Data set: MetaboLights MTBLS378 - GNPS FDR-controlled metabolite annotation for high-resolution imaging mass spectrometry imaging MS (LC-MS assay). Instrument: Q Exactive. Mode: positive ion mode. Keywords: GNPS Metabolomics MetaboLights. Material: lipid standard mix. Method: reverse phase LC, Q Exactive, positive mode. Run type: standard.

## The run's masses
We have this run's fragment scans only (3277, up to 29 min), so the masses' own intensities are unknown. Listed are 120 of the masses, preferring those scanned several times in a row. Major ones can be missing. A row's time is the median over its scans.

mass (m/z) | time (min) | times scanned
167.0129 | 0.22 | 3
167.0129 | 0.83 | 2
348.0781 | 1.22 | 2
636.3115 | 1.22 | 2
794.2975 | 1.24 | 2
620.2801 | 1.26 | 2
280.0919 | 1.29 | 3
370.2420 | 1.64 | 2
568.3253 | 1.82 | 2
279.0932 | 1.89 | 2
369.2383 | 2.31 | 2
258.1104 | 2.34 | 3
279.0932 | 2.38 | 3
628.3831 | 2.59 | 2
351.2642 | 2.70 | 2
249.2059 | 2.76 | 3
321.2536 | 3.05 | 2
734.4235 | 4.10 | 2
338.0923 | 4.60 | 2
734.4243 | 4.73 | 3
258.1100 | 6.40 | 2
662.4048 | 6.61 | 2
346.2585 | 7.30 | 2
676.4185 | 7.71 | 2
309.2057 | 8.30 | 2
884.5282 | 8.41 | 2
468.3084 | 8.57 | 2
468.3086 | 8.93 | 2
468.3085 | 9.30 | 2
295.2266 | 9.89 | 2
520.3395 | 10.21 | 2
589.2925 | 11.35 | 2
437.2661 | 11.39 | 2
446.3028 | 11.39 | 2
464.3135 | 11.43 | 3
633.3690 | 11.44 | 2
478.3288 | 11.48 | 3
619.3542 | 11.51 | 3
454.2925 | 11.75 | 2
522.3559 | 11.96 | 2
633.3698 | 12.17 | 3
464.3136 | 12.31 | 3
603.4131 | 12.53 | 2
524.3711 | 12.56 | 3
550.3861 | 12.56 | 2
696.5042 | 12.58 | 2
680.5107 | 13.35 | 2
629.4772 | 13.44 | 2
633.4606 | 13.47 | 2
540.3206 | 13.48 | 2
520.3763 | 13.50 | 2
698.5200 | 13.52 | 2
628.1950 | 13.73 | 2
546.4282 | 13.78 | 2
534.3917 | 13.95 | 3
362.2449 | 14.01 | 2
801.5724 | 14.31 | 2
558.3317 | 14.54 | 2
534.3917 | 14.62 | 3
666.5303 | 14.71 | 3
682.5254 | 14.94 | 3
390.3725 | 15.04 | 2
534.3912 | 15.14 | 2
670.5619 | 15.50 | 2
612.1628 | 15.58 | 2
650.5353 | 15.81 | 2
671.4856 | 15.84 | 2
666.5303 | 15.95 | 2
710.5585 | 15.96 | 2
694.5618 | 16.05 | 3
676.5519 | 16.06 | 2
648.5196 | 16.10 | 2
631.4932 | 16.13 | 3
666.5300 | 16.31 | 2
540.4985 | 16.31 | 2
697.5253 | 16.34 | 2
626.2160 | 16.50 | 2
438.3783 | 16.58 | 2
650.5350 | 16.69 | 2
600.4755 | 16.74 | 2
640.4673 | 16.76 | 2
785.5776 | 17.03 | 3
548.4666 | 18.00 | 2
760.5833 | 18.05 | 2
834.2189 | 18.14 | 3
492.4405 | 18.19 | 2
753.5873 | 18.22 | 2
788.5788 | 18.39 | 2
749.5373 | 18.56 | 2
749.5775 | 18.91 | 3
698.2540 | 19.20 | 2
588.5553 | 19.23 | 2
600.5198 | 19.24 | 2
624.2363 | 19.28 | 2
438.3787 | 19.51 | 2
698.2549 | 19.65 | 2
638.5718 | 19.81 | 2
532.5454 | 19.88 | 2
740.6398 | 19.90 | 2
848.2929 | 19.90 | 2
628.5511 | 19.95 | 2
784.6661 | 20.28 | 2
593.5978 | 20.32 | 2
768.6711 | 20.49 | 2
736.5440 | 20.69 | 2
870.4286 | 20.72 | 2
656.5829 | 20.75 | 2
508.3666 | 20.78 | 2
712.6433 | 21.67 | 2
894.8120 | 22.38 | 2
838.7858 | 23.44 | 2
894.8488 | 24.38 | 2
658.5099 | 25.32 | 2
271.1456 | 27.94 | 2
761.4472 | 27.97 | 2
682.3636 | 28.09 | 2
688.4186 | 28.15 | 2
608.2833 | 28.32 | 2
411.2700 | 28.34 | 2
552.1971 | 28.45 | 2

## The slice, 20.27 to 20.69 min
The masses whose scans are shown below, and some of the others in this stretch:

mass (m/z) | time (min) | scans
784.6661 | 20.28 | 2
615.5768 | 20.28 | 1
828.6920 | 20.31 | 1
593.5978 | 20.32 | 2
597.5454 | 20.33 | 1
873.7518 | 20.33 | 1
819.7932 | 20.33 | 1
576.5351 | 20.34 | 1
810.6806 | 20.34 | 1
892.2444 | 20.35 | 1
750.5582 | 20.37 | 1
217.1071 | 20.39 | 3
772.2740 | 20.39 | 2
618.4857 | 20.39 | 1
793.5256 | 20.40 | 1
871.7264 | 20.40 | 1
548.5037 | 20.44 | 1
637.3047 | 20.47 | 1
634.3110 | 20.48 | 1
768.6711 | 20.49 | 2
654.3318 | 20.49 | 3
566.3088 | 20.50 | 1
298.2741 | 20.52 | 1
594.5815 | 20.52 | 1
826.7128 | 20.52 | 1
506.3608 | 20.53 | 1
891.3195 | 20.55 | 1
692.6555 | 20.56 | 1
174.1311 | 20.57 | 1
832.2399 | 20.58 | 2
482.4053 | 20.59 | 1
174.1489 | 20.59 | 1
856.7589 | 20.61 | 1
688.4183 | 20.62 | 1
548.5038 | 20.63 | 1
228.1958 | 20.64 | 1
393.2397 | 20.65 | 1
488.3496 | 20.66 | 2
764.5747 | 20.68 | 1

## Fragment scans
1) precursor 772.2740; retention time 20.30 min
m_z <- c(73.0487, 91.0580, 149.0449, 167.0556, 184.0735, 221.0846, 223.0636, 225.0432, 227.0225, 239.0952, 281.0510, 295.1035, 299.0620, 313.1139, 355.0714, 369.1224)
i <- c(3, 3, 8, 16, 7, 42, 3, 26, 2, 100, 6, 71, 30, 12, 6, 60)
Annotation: Likely siloxane background ion. A better scan would help confirm this. (p = 0.93)

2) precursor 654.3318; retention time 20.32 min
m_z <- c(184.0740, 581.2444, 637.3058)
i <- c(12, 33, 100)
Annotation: Tentatively CC(C)(C)c1ccc(OP2(=O)OCC3(CO2)COP(=O)(Oc2ccc(C(C)(C)C)cc2C(C)(C)C)OC3)c(C(C)(C)C)c1 (C33H50O8P2, [M+NH4]+). A better scan would help confirm this. (p = 0.58).
Peak formulas, by exact mass: m/z 637.3058 C33H51O8P2+ loss of NH3; m/z 581.2444 C29H43O8P2+ loss of C4H11N
Possible structures for C33H50O8P2 [M+NH4]+ (probability): CC(C)(C)c1ccc(OP2(=O)OCC3(CO2)COP(=O)(Oc2ccc(C(C)(C)C)cc2C(C)(C)C)OC3)c(C(C)(C)C)c1, p=58%; not listed, p=42%

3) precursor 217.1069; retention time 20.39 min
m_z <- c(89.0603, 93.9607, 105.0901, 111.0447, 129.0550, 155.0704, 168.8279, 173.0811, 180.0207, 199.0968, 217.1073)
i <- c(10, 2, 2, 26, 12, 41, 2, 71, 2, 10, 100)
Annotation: Tentatively Lactone G (AA-DEG), O=C1CCCCC(=O)OCCOCCO1 (C10H16O5, [M+H]+). A better scan would help confirm this. (p = 0.58).
Peak formulas, by exact mass: m/z 217.1073 precursor; m/z 199.0968 C10H15O4+ loss of H2O; m/z 173.0811 C8H13O4+ loss of C2H4O; m/z 155.0704 C8H11O3+ loss of C2H6O2; m/z 129.0550 C6H9O3+ loss of C4H8O2; m/z 111.0447 C6H7O2+ loss of C4H10O3; m/z 89.0603 C4H9O2+ loss of C6H8O3
Possible structures for C10H16O5 [M+H]+ (probability): Lactone G (AA-DEG), O=C1CCCCC(=O)OCCOCCO1, p=58%; not listed, p=42%

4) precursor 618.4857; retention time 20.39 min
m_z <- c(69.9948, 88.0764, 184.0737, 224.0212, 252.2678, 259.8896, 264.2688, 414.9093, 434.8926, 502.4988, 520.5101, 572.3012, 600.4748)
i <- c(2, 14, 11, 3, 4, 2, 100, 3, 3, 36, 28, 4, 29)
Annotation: Likely the lipid CerP 34:1;O2 (C34H68NO6P, [M+H]+). (p = 0.79).
Peak formulas, by exact mass: m/z 600.4748 C34H67NO5P+ loss of H2O; m/z 520.5101 C34H66NO2+ loss of H3PO4; m/z 264.2688 C18H34N+; m/z 88.0764 C4H10NO+

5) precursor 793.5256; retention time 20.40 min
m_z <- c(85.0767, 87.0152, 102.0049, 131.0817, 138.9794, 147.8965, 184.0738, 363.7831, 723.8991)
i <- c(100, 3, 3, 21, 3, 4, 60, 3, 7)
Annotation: By mass alone: 131.0817 C5H11N2O2+, 85.0767 C4H9N2+.

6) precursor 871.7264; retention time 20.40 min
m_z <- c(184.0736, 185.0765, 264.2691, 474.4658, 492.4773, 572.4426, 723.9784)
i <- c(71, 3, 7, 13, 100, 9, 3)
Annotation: Likely formula C50H96NO7P ([M+NH4]+, ion C50H100N2O7P+). (p = 0.73).
Peak formulas, by exact mass: m/z 492.4773 C32H62NO2+; m/z 264.2691 C18H34N+

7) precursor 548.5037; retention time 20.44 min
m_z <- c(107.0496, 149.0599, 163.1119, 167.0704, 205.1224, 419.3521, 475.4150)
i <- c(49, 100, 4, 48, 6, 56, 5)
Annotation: Likely Irganox 1076, CCCCCCCCCCCCCCCCCCOC(=O)CCc1cc(C(C)(C)C)c(O)c(C(C)(C)C)c1 or a close isomer (C35H62O3, [M+NH4]+). (p = 0.73).
Peak formulas, by exact mass: m/z 475.4150 C31H55O3+ loss of C4H11N; m/z 419.3521 C27H47O3+ loss of C8H19N; m/z 205.1224 C13H17O2+; m/z 167.0704 C9H11O3+; m/z 163.1119 C11H15O+; m/z 149.0599 C9H9O2+; m/z 107.0496 C7H7O+

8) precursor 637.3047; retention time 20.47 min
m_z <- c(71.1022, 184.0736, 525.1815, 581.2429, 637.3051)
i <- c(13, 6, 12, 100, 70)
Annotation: Ion formula probably C33H51O8P2+. This ion alone may not settle the call. (p = 0.60).
Peak formulas, by exact mass: m/z 637.3051 precursor; m/z 581.2429 C29H43O8P2+ loss of C4H8; m/z 525.1815 C25H35O8P2+ loss of C8H16

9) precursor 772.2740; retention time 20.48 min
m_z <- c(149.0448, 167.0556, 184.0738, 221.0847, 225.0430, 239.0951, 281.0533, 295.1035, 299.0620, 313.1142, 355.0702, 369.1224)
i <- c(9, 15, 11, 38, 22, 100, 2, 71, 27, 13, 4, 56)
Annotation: Likely siloxane background ion. (p = 0.95)

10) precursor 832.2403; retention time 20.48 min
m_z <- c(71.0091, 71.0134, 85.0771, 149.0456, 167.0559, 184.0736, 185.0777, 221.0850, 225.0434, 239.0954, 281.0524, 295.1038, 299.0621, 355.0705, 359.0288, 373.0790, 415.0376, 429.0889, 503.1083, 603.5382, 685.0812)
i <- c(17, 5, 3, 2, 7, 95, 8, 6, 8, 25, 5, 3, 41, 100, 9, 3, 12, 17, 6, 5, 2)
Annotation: Likely siloxane background ion. (p = 0.95)

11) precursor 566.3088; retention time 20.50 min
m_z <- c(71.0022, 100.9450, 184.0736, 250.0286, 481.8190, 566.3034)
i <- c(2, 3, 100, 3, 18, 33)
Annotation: Tentative formulas, best first: C31H45NNaO7+ 0.18.

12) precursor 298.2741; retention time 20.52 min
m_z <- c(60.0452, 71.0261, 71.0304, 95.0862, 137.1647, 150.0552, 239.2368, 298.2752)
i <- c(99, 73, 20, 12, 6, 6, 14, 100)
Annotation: The ion is C18H36NO2+. (p = 0.98).
Peak formulas, by exact mass: m/z 298.2752 precursor; m/z 239.2368 C16H31O+ loss of C2H5NO; m/z 95.0862 C7H11+; m/z 60.0452 C2H6NO+
Possible structures for C18H35NO2 [M+H]+ (probability): 1-(4-amino-3-methyloxolan-3-yl)tridecan-1-one, CCCCCCCCCCCCC(=O)C1(C)COCC1N, p=9%; 3-dehydrosphingosine, CCCCCCCCCCCCCC=CC(=O)C(N)CO, p=4%; not listed, p=87%

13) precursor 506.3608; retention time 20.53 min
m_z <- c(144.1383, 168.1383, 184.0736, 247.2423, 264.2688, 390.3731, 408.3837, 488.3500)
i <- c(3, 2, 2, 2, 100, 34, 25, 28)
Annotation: Likely the lipid CerP 26:1;O2 (C26H52NO6P, [M+H]+). (p = 0.79).
Peak formulas, by exact mass: m/z 488.3500 C26H51NO5P+ loss of H2O; m/z 408.3837 C26H50NO2+ loss of H3PO4; m/z 264.2688 C18H34N+

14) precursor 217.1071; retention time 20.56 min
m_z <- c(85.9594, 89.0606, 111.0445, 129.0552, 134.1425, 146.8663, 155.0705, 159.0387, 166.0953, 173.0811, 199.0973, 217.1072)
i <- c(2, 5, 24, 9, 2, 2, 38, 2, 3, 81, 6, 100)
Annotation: The ion is C10H17O5+. A better scan would help confirm this. (p = 0.97).
Peak formulas, by exact mass: m/z 217.1072 precursor; m/z 199.0973 C10H15O4+ loss of H2O; m/z 173.0811 C8H13O4+ loss of C2H4O; m/z 155.0705 C8H11O3+ loss of C2H6O2; m/z 129.0552 C6H9O3+ loss of C4H8O2; m/z 111.0445 C6H7O2+ loss of C4H10O3; m/z 89.0606 C4H9O2+ loss of C6H8O3

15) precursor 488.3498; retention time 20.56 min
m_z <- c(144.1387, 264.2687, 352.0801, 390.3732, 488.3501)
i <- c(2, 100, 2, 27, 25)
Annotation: Likely the lipid CerP 26:1;O2 (C26H52NO6P, [M+H-H2O]+). (p = 0.87).
Peak formulas, by exact mass: m/z 488.3501 precursor; m/z 390.3732 C26H48NO+ loss of H3PO4; m/z 264.2687 C18H34N+

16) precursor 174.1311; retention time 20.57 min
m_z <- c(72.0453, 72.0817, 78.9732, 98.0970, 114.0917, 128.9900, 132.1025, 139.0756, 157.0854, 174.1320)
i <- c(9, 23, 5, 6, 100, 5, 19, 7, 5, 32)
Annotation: By mass alone: 98.0970 C6H12N+.

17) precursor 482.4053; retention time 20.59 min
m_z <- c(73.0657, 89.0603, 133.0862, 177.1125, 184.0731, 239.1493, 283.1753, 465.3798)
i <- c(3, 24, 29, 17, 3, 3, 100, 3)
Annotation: Likely formula C25H52O7 ([M+NH4]+, ion C25H56NO7+). (p = 0.86).
Peak formulas, by exact mass: m/z 283.1753 C12H27O7+ loss of C13H29N
Possible structures for C25H52O7 [M+NH4]+ (probability): CCCCCCCCCCCCCOCCOCCOCCOCCOCCOCCO, p=15%; CCCCCCCCCCCC(C)OCCOCCOCCOCCOCCOCCO (in silico), p=8%; not listed, p=77%

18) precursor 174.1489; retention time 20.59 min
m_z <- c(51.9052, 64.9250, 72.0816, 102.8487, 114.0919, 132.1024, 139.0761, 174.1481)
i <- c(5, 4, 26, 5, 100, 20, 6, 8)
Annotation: Likely formula C9H19NO2 ([M+H]+, ion C9H20NO2+). (p = 0.96).
Peak formulas, by exact mass: m/z 174.1481 precursor; m/z 132.1024 C6H14NO2+ loss of C3H6; m/z 114.0919 C6H12NO+ loss of C3H8O; m/z 72.0816 C4H10N+ loss of C5H10O2
Possible structures for C9H19NO2 [M+H]+ (probability): CC(=O)CC(C)NC(C)(C)CO (in silico), p=14%; not listed, p=86%

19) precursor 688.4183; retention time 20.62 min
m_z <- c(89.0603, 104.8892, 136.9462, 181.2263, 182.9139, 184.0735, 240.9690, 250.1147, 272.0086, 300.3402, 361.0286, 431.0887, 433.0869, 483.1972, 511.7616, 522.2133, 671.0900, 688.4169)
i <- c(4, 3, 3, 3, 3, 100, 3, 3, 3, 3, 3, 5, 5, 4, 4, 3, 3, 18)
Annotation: A weak lead: PS 29:3, C35H62NO10P, [M+H]+. (p = 0.51)

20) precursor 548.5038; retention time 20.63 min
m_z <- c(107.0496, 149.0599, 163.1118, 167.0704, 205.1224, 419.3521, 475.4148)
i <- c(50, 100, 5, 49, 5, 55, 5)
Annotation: Likely Irganox 1076, CCCCCCCCCCCCCCCCCCOC(=O)CCc1cc(C(C)(C)C)c(O)c(C(C)(C)C)c1 or a close isomer (C35H62O3, [M+NH4]+). (p = 0.73).
Peak formulas, by exact mass: m/z 475.4148 C31H55O3+ loss of C4H11N; m/z 419.3521 C27H47O3+ loss of C8H19N; m/z 205.1224 C13H17O2+; m/z 167.0704 C9H11O3+; m/z 163.1118 C11H15O+; m/z 149.0599 C9H9O2+; m/z 107.0496 C7H7O+

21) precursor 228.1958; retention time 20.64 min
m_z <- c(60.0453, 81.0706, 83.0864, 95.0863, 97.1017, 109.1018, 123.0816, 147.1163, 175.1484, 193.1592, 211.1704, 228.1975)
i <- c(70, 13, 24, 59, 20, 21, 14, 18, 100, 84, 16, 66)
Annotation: Likely formula C13H25NO2 ([M+H]+, ion C13H26NO2+). (p = 0.93).
Peak formulas, by exact mass: m/z 228.1975 precursor; m/z 211.1704 C13H23O2+ loss of NH3; m/z 193.1592 C13H21O+ loss of H2O + NH3; m/z 175.1484 C13H19+ loss of 2 H2O + NH3; m/z 147.1163 C11H15+; m/z 123.0816 C8H11O+; m/z 109.1018 C8H13+ loss of C5H13NO2; m/z 97.1017 C7H13+ loss of C6H13NO2; m/z 95.0863 C7H11+ loss of C6H15NO2; m/z 83.0864 C6H11+ loss of C7H15NO2; m/z 81.0706 C6H9+ loss of C7H17NO2; m/z 60.0453 C2H6NO+ loss of C11H20O
Possible structures for C13H25NO2 [M+H]+ (probability): 13-aminotridec-8-enoic acid, NCCCCC=CCCCCCCC(=O)O, p=14%; not listed, p=86%

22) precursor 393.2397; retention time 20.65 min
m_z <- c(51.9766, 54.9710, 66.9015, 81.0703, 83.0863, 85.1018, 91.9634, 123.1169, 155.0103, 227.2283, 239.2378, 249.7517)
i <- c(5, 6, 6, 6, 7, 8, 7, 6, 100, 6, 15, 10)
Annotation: Ion formula probably C19H38O6P+. (p = 0.55).
Peak formulas, by exact mass: m/z 239.2378 C16H31O+ loss of C3H7O5P; m/z 155.0103 C3H8O5P+; m/z 123.1169 C9H15+; m/z 85.1018 C6H13+; m/z 83.0863 C6H11+; m/z 81.0703 C6H9+

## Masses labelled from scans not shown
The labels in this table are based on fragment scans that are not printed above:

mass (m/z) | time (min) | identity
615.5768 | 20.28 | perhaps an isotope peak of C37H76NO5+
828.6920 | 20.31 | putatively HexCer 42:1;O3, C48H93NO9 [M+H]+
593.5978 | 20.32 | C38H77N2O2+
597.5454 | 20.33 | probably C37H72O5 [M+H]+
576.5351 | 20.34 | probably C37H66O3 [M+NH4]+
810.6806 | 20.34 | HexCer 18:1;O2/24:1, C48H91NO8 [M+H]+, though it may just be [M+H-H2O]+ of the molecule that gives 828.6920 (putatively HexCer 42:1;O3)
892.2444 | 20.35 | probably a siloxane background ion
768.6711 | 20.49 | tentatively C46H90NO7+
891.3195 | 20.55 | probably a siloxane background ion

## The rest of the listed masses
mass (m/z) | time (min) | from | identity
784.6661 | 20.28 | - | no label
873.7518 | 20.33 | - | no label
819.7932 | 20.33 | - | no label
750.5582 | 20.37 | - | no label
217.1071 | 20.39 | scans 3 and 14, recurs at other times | tentatively Lactone G (AA-DEG), C10H16O5 [M+H]+, usually a lab contaminant (perhaps background, or a peak's tail)
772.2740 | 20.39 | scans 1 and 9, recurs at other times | probably a siloxane background ion (perhaps background, or a peak's tail)
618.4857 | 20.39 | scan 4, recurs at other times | likely CerP 34:1;O2, C34H68NO6P [M+H]+ (perhaps background, or a peak's tail)
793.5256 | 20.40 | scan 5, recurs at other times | no label (perhaps background, or a peak's tail)
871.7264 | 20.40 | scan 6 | probably C50H96NO7P [M+NH4]+
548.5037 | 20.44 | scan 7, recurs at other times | likely Irganox 1076 or an isomer, C35H62O3 [M+NH4]+, usually a lab contaminant (perhaps background, or a peak's tail)
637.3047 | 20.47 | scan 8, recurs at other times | tentatively C33H51O8P2+ (perhaps background, or a peak's tail)
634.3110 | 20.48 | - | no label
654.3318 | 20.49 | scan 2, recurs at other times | tentatively CC(C)(C)c1ccc(OP2(=O)OCC3(CO2)COP(=O)(Oc2ccc(C(C)(C)C)cc2C(C)(C)C)OC3)c(C(C)(C)C)c1, C33H50O8P2 [M+NH4]+, usually a lab contaminant (perhaps background, or a peak's tail)
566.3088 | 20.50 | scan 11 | no label
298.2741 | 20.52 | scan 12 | C18H36NO2+
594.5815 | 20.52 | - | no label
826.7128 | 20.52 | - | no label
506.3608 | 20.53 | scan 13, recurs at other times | likely CerP 26:1;O2, C26H52NO6P [M+H]+, often an added standard (perhaps background, or a peak's tail)
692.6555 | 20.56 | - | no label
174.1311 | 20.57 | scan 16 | no label
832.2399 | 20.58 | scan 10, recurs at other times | probably a siloxane background ion (perhaps background, or a peak's tail)
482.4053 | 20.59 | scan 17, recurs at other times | probably C25H52O7 [M+NH4]+ (perhaps background, or a peak's tail)
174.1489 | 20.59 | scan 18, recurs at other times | probably C9H19NO2 [M+H]+ (perhaps background, or a peak's tail)
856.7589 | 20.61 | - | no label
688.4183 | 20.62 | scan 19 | tentatively PS 29:3, C35H62NO10P [M+H]+
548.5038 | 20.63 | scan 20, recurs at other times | likely Irganox 1076 or an isomer, C35H62O3 [M+NH4]+, usually a lab contaminant (perhaps background, or a peak's tail)
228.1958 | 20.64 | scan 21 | probably C13H25NO2 [M+H]+
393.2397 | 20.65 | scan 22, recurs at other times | tentatively C19H38O6P+ (perhaps background, or a peak's tail)
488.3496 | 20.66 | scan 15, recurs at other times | likely CerP 26:1;O2, C26H52NO6P [M+H-H2O]+, often an added standard (perhaps background, or a peak's tail)
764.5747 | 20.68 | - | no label